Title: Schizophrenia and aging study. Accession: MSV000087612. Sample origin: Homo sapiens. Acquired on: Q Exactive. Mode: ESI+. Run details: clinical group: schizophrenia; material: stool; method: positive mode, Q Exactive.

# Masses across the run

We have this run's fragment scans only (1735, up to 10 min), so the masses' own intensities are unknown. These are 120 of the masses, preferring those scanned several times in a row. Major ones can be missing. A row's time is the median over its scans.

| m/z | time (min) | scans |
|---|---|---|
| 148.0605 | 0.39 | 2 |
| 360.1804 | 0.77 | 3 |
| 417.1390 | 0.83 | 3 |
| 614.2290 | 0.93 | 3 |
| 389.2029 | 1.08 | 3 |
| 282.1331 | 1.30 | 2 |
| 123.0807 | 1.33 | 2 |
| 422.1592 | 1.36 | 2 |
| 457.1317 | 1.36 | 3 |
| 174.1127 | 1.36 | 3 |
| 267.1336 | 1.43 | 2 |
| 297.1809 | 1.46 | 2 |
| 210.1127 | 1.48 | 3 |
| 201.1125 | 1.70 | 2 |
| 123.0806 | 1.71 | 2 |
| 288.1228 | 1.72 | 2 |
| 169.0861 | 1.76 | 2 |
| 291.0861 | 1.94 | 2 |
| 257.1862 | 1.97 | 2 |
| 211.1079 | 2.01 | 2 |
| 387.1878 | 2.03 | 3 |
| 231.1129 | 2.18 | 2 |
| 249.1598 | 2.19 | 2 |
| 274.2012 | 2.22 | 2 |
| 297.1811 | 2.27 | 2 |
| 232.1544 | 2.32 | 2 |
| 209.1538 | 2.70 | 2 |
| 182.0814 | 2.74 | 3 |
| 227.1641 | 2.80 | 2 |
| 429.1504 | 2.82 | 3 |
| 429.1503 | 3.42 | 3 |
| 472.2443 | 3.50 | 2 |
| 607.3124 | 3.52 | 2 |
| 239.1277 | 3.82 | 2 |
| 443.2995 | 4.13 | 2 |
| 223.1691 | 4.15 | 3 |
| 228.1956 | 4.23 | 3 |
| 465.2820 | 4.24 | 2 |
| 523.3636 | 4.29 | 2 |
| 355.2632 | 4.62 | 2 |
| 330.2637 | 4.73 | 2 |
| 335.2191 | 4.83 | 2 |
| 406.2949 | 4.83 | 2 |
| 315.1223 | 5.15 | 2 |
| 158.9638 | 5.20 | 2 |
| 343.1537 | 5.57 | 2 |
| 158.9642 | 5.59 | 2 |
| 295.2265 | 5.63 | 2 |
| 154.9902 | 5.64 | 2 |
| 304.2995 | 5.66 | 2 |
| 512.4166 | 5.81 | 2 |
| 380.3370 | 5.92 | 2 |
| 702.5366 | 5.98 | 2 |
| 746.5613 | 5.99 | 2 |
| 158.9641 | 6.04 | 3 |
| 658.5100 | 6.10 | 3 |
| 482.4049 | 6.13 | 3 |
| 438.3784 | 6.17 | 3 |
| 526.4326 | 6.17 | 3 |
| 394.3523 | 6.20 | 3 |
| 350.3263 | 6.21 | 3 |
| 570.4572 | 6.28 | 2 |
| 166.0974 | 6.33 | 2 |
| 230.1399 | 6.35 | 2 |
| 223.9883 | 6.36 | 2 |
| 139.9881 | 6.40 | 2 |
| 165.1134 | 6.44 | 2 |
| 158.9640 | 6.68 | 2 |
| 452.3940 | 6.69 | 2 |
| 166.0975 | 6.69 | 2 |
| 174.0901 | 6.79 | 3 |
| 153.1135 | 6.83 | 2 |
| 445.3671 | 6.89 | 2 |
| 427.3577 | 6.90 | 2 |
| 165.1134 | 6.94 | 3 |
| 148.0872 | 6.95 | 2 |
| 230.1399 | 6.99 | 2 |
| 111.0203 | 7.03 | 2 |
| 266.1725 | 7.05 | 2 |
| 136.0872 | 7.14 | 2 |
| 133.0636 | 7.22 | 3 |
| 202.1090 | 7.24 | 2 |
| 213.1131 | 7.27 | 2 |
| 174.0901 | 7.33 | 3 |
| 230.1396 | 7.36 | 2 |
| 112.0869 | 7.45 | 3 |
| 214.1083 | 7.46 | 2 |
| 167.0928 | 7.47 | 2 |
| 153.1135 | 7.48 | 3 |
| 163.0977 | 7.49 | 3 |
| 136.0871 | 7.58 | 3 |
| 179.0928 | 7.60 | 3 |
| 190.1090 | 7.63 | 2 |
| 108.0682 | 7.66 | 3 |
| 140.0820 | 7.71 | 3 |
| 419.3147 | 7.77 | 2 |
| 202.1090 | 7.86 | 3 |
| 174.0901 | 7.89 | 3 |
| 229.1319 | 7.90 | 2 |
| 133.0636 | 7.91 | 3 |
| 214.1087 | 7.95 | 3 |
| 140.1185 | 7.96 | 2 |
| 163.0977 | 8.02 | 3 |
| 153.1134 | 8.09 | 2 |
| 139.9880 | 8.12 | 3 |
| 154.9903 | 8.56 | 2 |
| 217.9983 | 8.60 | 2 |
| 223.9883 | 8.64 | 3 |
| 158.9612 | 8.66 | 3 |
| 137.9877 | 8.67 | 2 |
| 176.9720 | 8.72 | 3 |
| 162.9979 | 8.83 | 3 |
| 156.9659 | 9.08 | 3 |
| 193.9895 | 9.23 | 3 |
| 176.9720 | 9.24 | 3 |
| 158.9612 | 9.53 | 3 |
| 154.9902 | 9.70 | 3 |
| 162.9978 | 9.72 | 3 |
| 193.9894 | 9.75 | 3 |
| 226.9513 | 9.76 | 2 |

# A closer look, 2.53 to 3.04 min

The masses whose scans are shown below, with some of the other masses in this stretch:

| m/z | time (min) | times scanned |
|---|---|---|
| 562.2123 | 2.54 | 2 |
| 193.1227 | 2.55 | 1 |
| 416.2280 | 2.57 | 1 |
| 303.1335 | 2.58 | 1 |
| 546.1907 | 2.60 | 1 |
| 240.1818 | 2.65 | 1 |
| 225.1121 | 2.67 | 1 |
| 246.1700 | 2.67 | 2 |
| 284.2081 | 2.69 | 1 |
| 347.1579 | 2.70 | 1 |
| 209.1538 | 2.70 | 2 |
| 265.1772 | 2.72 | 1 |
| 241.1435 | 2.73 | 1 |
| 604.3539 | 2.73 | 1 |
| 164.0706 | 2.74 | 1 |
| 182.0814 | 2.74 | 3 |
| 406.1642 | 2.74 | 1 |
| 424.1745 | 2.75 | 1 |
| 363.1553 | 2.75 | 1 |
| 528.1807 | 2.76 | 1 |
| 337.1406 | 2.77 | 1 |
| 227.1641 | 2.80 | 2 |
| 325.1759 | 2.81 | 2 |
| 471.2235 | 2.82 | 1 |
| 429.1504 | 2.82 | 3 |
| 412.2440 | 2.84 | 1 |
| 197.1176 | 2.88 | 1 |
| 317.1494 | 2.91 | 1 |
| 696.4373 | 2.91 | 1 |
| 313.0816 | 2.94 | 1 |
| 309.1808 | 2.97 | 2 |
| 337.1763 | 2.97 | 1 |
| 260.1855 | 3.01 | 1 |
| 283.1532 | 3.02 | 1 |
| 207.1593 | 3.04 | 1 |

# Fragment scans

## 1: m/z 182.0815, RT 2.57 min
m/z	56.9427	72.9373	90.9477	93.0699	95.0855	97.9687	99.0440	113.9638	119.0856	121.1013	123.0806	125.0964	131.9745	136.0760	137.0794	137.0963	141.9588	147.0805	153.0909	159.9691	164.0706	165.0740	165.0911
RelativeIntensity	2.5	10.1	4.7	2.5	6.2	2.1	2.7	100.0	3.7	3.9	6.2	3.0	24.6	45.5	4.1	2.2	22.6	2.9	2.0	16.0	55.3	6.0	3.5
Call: Best ion formula, uncertain: C9H12NO3+. Some main peaks are unassigned, so the spectrum may be mixed.

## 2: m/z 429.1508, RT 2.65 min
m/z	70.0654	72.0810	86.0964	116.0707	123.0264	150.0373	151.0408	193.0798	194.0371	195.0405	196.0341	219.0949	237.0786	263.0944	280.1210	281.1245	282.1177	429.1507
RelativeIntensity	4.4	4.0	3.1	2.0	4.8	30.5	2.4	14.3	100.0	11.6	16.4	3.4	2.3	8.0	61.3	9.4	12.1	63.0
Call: [M+H]+ of C22H25ClN4OS; best candidate, uncertain: CSc1ccccc1C(=N)N1CCN(CCc2cc3c(cc2Cl)NC(=O)C3)CC1. (p = 0.64). Likely class: Indoles and derivatives.
Peak formulas, by exact mass: 70.0654 = C4H8N+ | 72.0810 = C4H10N+ | 123.0264 = C7H7S+ | 150.0373 = C8H8NS+ | 193.0798 = C10H13N2S+ | 194.0371 = C10H9ClNO+ | 196.0341 = C13H8S+• | 263.0944 = C14H16ClN2O+ | 280.1210 = C14H19ClN3O+ | 429.1507 = precursor
Ranked candidates for C22H25ClN4OS [M+H]+: 0.64 CSc1ccccc1C(=N)N1CCN(CCc2cc3c(cc2Cl)NC(=O)C3)CC1 | 0.36 none of these

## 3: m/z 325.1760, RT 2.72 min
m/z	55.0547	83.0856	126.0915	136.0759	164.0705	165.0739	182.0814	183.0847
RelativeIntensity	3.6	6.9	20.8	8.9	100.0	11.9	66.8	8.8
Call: Best ion formula, uncertain: C16H25N2O5+. This scan alone may not settle the call. (p = 0.74).
Peak formulas, by exact mass: 83.0856 = C6H11+ | 126.0915 = C7H12NO+ | 136.0759 = C8H10NO+ | 164.0705 = C9H10NO2+ | 182.0814 = C9H12NO3+

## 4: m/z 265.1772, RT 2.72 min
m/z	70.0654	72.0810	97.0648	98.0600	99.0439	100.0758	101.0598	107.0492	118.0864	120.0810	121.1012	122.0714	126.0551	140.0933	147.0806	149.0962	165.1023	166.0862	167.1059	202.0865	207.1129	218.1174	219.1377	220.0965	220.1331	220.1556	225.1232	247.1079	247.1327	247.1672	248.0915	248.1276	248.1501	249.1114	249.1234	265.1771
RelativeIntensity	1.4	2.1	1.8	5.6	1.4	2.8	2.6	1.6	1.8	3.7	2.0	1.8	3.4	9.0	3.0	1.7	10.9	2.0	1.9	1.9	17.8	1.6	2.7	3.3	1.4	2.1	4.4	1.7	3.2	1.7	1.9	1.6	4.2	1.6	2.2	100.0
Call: Precursor loses NH3 to 248.1501, CH3NO to 220.1556. By mass alone: 140.0933 C5H10N5+, 122.0714 C6H8N3+, 118.0864 C5H12NO2+, 101.0598 C5H9O2+, 100.0758 C5H10NO+, 99.0439 C5H7O2+, 97.0648 C6H9O+, 72.0810 C4H10N+, 70.0654 C4H8N+.

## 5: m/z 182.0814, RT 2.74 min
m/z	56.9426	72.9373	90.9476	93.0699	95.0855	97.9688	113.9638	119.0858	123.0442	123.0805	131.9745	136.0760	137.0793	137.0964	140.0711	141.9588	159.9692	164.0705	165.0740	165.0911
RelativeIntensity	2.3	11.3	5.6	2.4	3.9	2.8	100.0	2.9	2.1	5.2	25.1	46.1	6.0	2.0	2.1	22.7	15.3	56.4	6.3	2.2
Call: Best ion formula, uncertain: C9H12NO3+. Some main peaks are unassigned, so the spectrum may be mixed.

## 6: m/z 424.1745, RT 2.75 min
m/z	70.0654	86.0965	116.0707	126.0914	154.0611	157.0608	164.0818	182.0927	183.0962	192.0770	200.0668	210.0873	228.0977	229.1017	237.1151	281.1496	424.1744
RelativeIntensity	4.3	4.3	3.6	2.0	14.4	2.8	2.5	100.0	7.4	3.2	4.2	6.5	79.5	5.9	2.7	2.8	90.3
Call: By mass alone: 154.0611 C6H8N3O2+. Tentative formulas, best first: C19H27ClN5O4+ 0.09.

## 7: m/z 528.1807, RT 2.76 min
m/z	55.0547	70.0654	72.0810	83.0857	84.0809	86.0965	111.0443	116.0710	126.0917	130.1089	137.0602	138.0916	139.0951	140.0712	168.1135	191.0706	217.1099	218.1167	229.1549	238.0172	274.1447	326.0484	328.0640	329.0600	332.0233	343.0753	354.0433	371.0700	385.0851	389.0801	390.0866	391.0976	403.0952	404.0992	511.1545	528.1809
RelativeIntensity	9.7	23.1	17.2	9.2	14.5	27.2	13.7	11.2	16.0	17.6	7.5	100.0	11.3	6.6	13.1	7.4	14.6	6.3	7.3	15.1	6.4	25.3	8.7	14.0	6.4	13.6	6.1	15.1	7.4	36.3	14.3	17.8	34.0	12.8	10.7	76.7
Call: Precursor loses NH3 to 511.1545. By mass alone: 140.0712 C7H10NO2+, 138.0916 C8H12NO+, 137.0602 C8H9O2+, 126.0917 C7H12NO+, 116.0710 C5H10NO2+, 111.0443 C6H7O2+, 86.0965 C5H12N+, 84.0809 C5H10N+, 83.0857 C6H11+, 72.0810 C4H10N+, 70.0654 C4H8N+, 55.0547 C4H7+. Often a marker: 86.0965 (leucine or isoleucine immonium), 70.0654 (proline immonium); isomers are possible.

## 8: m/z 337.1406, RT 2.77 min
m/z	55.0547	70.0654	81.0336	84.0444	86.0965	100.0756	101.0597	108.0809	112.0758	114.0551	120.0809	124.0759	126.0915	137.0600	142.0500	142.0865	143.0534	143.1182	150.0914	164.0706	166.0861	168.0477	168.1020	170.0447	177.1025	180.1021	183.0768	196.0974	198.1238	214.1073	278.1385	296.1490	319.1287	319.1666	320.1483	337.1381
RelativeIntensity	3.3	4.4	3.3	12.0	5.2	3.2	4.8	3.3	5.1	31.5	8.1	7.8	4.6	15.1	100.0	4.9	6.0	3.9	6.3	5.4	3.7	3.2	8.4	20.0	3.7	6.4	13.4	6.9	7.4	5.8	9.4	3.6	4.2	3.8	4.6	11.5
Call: By mass alone: 150.0914 C9H12NO+, 142.0500 C6H8NO3+, 124.0759 C7H10NO+, 120.0809 C8H10N+, 114.0551 C5H8NO2+, 112.0758 C6H10NO+, 86.0965 C5H12N+, 84.0444 C4H6NO+. Tentative formulas, best first: C16H21N2O6+ 0.29.

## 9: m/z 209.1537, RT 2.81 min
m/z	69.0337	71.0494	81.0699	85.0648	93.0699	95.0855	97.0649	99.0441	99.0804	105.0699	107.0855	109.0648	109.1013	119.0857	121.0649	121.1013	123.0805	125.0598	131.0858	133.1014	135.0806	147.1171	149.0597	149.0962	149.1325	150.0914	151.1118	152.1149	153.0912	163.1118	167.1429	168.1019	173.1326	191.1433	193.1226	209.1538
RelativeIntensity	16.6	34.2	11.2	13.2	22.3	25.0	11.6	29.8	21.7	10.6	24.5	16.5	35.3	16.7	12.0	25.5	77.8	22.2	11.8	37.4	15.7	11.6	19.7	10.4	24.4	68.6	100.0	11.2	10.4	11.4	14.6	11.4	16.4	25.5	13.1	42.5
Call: Likely formula C13H20O2 ([M+H]+, ion C13H21O2+). (p = 0.78).
Peak formulas, by exact mass: 69.0337 = C4H5O+ | 71.0494 = C4H7O+ | 81.0699 = C6H9+ | 85.0648 = C5H9O+ | 93.0699 = C7H9+ | 95.0855 = C7H11+ | 97.0649 = C6H9O+ | 99.0441 = C5H7O2+ | 99.0804 = C6H11O+ | 105.0699 = C8H9+ | 107.0855 = C8H11+ | 109.0648 = C7H9O+ | 109.1013 = C8H13+ | 119.0857 = C9H11+ (C4H10O2 lost) | 121.0649 = C8H9O+ (C5H12O lost) | 121.1013 = C9H13+ (C4H8O2 lost) | 123.0805 = C8H11O+ (C5H10O lost) | 125.0598 = C7H9O2+ (C6H12 lost) | 131.0858 = C10H11+ | 133.1014 = C10H13+ (C3H8O2 lost) | 135.0806 = C9H11O+ (C4H10O lost) | 147.1171 = C11H15+ (C2H6O2 lost) | 149.0962 = C10H13O+ (C3H8O lost) | 149.1325 = C11H17+ (C2H4O2 lost) | 151.1118 = C10H15O+ (C3H6O lost) | 153.0912 = C9H13O2+ (C4H8 lost) | 163.1118 = C11H15O+ (C2H6O lost) | 167.1429 = C11H19O+ (C2H2O lost) | 173.1326 = C13H17+ (2 H2O lost) | 191.1433 = C13H19O+ (H2O lost) | 193.1226 = C12H17O2+ (CH4 lost) | 209.1538 = precursor
Ranked candidates for C13H20O2 [M+H]+: 0.22 CC(=O)C=CC12OC1(C)CCCC2(C)C | 0.09 3,5,5-trimethyl-4-(3-oxobutyl)cyclohex-2-en-1-one, CC(=O)CCC1C(C)=CC(=O)CC1(C)C | 0.69 none of these

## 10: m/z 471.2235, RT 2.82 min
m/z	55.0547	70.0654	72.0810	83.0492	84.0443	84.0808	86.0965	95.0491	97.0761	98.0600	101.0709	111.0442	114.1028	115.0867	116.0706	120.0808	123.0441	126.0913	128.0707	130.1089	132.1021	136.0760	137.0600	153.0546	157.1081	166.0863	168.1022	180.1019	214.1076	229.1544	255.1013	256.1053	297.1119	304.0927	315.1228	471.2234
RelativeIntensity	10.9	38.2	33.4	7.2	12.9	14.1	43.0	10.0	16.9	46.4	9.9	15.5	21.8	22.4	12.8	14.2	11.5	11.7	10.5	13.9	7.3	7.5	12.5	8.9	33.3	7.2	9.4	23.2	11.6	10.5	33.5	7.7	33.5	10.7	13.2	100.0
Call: Best ion formula, uncertain: C24H31N4O6+. This ion alone may not settle the call. (p = 0.66).
Peak formulas, by exact mass: 55.0547 = C4H7+ | 70.0654 = C4H8N+ | 72.0810 = C4H10N+ | 83.0492 = C5H7O+ | 84.0443 = C4H6NO+ | 84.0808 = C5H10N+ | 86.0965 = C5H12N+ | 95.0491 = C6H7O+ | 97.0761 = C5H9N2+ | 98.0600 = C5H8NO+ | 101.0709 = C4H9N2O+ | 111.0442 = C6H7O2+ | 114.1028 = C5H12N3+ | 115.0867 = C5H11N2O+ | 116.0706 = C5H10NO2+ | 120.0808 = C8H10N+ | 123.0441 = C7H7O2+ | 126.0913 = C7H12NO+ | 128.0707 = C6H10NO2+ | 132.1021 = C6H14NO2+ | 136.0760 = C8H10NO+ | 137.0600 = C8H9O2+ | 153.0546 = C8H9O3+ | 157.1081 = C6H13N4O+ | 166.0863 = C9H12NO2+ | 168.1022 = C9H14NO2+ | 180.1019 = C10H14NO2+ | 214.1076 = C10H16NO4+ | 229.1544 = C11H21N2O3+ | 255.1013 = C16H15O3+ | 297.1119 = C18H17O4+ | 304.0927 = C14H14N3O5+ | 315.1228 = C18H19O5+ | 471.2234 = precursor

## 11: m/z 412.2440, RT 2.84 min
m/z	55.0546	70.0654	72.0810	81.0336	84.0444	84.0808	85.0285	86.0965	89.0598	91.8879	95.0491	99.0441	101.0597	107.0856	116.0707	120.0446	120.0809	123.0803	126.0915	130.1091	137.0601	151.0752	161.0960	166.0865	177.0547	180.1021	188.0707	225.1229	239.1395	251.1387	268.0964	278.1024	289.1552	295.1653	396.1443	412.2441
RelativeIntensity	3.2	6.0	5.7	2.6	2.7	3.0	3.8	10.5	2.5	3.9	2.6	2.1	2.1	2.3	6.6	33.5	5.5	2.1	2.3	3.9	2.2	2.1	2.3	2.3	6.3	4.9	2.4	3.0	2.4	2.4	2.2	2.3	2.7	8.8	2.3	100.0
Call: By mass alone: 137.0601 C8H9O2+, 126.0915 C7H12NO+, 120.0809 C8H10N+, 116.0707 C5H10NO2+, 107.0856 C8H11+, 101.0597 C5H9O2+, 99.0441 C5H7O2+, 95.0491 C6H7O+, 89.0598 C4H9O2+, 86.0965 C5H12N+, 85.0285 C4H5O2+, 84.0808 C5H10N+, 84.0444 C4H6NO+, 81.0336 C5H5O+, 72.0810 C4H10N+, 70.0654 C4H8N+, 55.0546 C4H7+. Often a marker: 120.0809 (phenylalanine immonium), 86.0965 (leucine or isoleucine immonium), 70.0654 (proline immonium); isomers are possible.

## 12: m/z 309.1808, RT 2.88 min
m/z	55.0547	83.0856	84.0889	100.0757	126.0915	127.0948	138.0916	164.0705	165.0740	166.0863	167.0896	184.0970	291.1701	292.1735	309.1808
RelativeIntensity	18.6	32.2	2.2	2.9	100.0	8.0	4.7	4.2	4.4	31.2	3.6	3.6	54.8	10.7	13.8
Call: Ion formula C16H25N2O4+; adduct and structure open. This scan alone may not settle the call. (p = 0.91).
Peak formulas, by exact mass: 55.0547 = C4H7+ | 83.0856 = C6H11+ | 126.0915 = C7H12NO+ | 138.0916 = C8H12NO+ | 164.0705 = C9H10NO2+ | 166.0863 = C9H12NO2+ | 291.1701 = C16H23N2O3+ (H2O lost) | 309.1808 = precursor

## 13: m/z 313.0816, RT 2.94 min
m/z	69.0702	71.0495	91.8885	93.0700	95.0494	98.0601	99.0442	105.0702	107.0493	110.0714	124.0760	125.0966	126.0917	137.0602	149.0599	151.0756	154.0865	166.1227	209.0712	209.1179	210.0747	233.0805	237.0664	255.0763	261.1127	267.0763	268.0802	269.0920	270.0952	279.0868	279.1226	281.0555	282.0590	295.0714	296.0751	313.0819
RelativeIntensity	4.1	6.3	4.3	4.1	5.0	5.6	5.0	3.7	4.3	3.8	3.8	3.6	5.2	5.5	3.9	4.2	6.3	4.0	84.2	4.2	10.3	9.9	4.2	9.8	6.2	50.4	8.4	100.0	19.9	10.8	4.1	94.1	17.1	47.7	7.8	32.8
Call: Likely formula C16H12N2O5 ([M+H]+, ion C16H13N2O5+). (p = 0.96).
Peak formulas, by exact mass: 71.0495 = C4H7O+ | 95.0494 = C6H7O+ | 99.0442 = C5H7O2+ | 107.0493 = C7H7O+ | 137.0602 = C8H9O2+ | 209.0712 = C13H9N2O+ | 237.0664 = C14H9N2O2+ (C2H4O3 lost) | 255.0763 = C14H11N2O3+ (C2H2O2 lost) | 267.0763 = C15H11N2O3+ (CH2O2 lost) | 269.0920 = C15H13N2O3+ (CO2 lost) | 281.0555 = C15H9N2O4+ (CH4O lost) | 295.0714 = C16H11N2O4+ (H2O lost) | 313.0819 = precursor

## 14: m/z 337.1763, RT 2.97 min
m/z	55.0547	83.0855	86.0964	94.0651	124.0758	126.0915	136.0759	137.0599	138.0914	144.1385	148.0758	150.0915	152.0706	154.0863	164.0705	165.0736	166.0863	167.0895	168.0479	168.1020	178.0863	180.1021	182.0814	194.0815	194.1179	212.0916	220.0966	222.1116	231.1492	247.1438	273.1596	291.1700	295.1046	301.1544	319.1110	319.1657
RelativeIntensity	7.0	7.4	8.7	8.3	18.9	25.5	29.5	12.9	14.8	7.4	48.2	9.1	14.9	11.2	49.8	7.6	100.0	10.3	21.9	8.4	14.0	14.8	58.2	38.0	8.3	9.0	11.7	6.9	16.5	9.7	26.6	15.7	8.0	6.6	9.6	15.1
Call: Likely formula C17H24N2O5 ([M+H]+, ion C17H25N2O5+). (p = 0.78).
Peak formulas, by exact mass: 55.0547 = C4H7+ | 83.0855 = C6H11+ | 86.0964 = C5H12N+ | 94.0651 = C6H8N+ | 124.0758 = C7H10NO+ | 126.0915 = C7H12NO+ | 136.0759 = C8H10NO+ | 137.0599 = C8H9O2+ | 138.0914 = C8H12NO+ | 144.1385 = C8H18NO+ | 148.0758 = C9H10NO+ | 150.0915 = C9H12NO+ | 152.0706 = C8H10NO2+ | 154.0863 = C8H12NO2+ | 164.0705 = C9H10NO2+ | 166.0863 = C9H12NO2+ | 168.1020 = C9H14NO2+ | 178.0863 = C10H12NO2+ | 180.1021 = C10H14NO2+ | 182.0814 = C9H12NO3+ | 194.0815 = C10H12NO3+ | 194.1179 = C11H16NO2+ | 212.0916 = C10H14NO4+ | 220.0966 = C12H14NO3+ | 222.1116 = C12H16NO3+ | 231.1492 = C14H19N2O+ | 247.1438 = C14H19N2O2+ (C3H6O3 lost) | 273.1596 = C16H21N2O2+ (CH2O2 + H2O lost) | 291.1700 = C16H23N2O3+ (CH2O2 lost) | 301.1544 = C17H21N2O3+ (2 H2O lost) | 319.1657 = C17H23N2O4+ (H2O lost)

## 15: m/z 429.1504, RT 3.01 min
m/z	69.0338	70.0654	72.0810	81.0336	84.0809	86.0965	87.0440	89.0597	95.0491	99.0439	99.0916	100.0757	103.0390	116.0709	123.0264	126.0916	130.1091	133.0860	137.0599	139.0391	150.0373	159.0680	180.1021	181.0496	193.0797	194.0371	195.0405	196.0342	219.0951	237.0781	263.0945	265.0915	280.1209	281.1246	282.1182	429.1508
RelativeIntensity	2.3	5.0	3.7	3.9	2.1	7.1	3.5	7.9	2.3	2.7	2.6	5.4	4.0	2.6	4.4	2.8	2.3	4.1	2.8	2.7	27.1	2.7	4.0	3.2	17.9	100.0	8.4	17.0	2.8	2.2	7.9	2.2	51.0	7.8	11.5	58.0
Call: [M+H]+ of C22H25ClN4OS; best candidate, uncertain: CSc1ccccc1C(=N)N1CCN(CCc2cc3c(cc2Cl)NC(=O)C3)CC1. (p = 0.62). Likely class: Indoles and derivatives.
Peak formulas, by exact mass: 70.0654 = C4H8N+ | 86.0965 = C5H12N+ | 100.0757 = C5H10NO+ | 123.0264 = C7H7S+ | 150.0373 = C8H8NS+ | 193.0797 = C10H13N2S+ | 194.0371 = C10H9ClNO+ | 196.0342 = C13H8S+• | 263.0945 = C14H16ClN2O+ | 280.1209 = C14H19ClN3O+ | 429.1508 = precursor
Ranked candidates for C22H25ClN4OS [M+H]+: 0.62 CSc1ccccc1C(=N)N1CCN(CCc2cc3c(cc2Cl)NC(=O)C3)CC1 | 0.38 none of these

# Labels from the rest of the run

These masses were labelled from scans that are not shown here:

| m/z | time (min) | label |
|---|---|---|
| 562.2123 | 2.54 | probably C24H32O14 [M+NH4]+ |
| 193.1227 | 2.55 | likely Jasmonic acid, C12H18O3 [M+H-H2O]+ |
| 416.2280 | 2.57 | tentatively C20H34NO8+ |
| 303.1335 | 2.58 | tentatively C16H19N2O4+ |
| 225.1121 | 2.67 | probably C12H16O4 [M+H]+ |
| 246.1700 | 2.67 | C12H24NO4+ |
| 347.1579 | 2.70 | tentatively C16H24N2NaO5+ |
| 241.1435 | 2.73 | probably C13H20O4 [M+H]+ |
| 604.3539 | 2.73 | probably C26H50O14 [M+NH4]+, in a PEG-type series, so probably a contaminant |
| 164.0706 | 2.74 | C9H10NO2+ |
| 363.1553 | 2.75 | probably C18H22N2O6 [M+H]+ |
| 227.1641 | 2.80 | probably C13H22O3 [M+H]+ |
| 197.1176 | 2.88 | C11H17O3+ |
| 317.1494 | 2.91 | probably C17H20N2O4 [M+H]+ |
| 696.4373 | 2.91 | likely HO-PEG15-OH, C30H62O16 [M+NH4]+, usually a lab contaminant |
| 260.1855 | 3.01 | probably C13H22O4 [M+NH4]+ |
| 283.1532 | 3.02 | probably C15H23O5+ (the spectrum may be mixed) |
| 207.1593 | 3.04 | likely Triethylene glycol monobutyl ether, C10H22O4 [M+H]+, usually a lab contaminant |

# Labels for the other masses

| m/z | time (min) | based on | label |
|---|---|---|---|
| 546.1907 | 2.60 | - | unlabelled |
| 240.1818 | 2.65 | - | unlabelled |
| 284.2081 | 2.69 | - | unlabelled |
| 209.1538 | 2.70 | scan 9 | probably C13H20O2 [M+H]+ |
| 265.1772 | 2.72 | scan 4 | unlabelled |
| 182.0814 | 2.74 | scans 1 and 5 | tentatively C9H12NO3+ (the spectrum may be mixed) |
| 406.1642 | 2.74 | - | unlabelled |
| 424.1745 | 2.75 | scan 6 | unlabelled |
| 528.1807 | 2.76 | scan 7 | unlabelled |
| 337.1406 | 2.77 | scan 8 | unlabelled |
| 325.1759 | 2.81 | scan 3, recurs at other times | tentatively C16H25N2O5+ (perhaps background, or a peak's tail) |
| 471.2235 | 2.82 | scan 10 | tentatively C24H31N4O6+ |
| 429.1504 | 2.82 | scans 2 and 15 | tentatively CSc1ccccc1C(=N)N1CCN(CCc2cc3c(cc2Cl)NC(=O)C3)CC1, C22H25ClN4OS [M+H]+ |
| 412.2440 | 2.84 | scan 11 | unlabelled |
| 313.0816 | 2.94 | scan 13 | probably C16H12N2O5 [M+H]+ |
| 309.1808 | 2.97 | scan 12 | probably C16H25N2O4+ |
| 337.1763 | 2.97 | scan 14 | probably C17H24N2O5 [M+H]+ |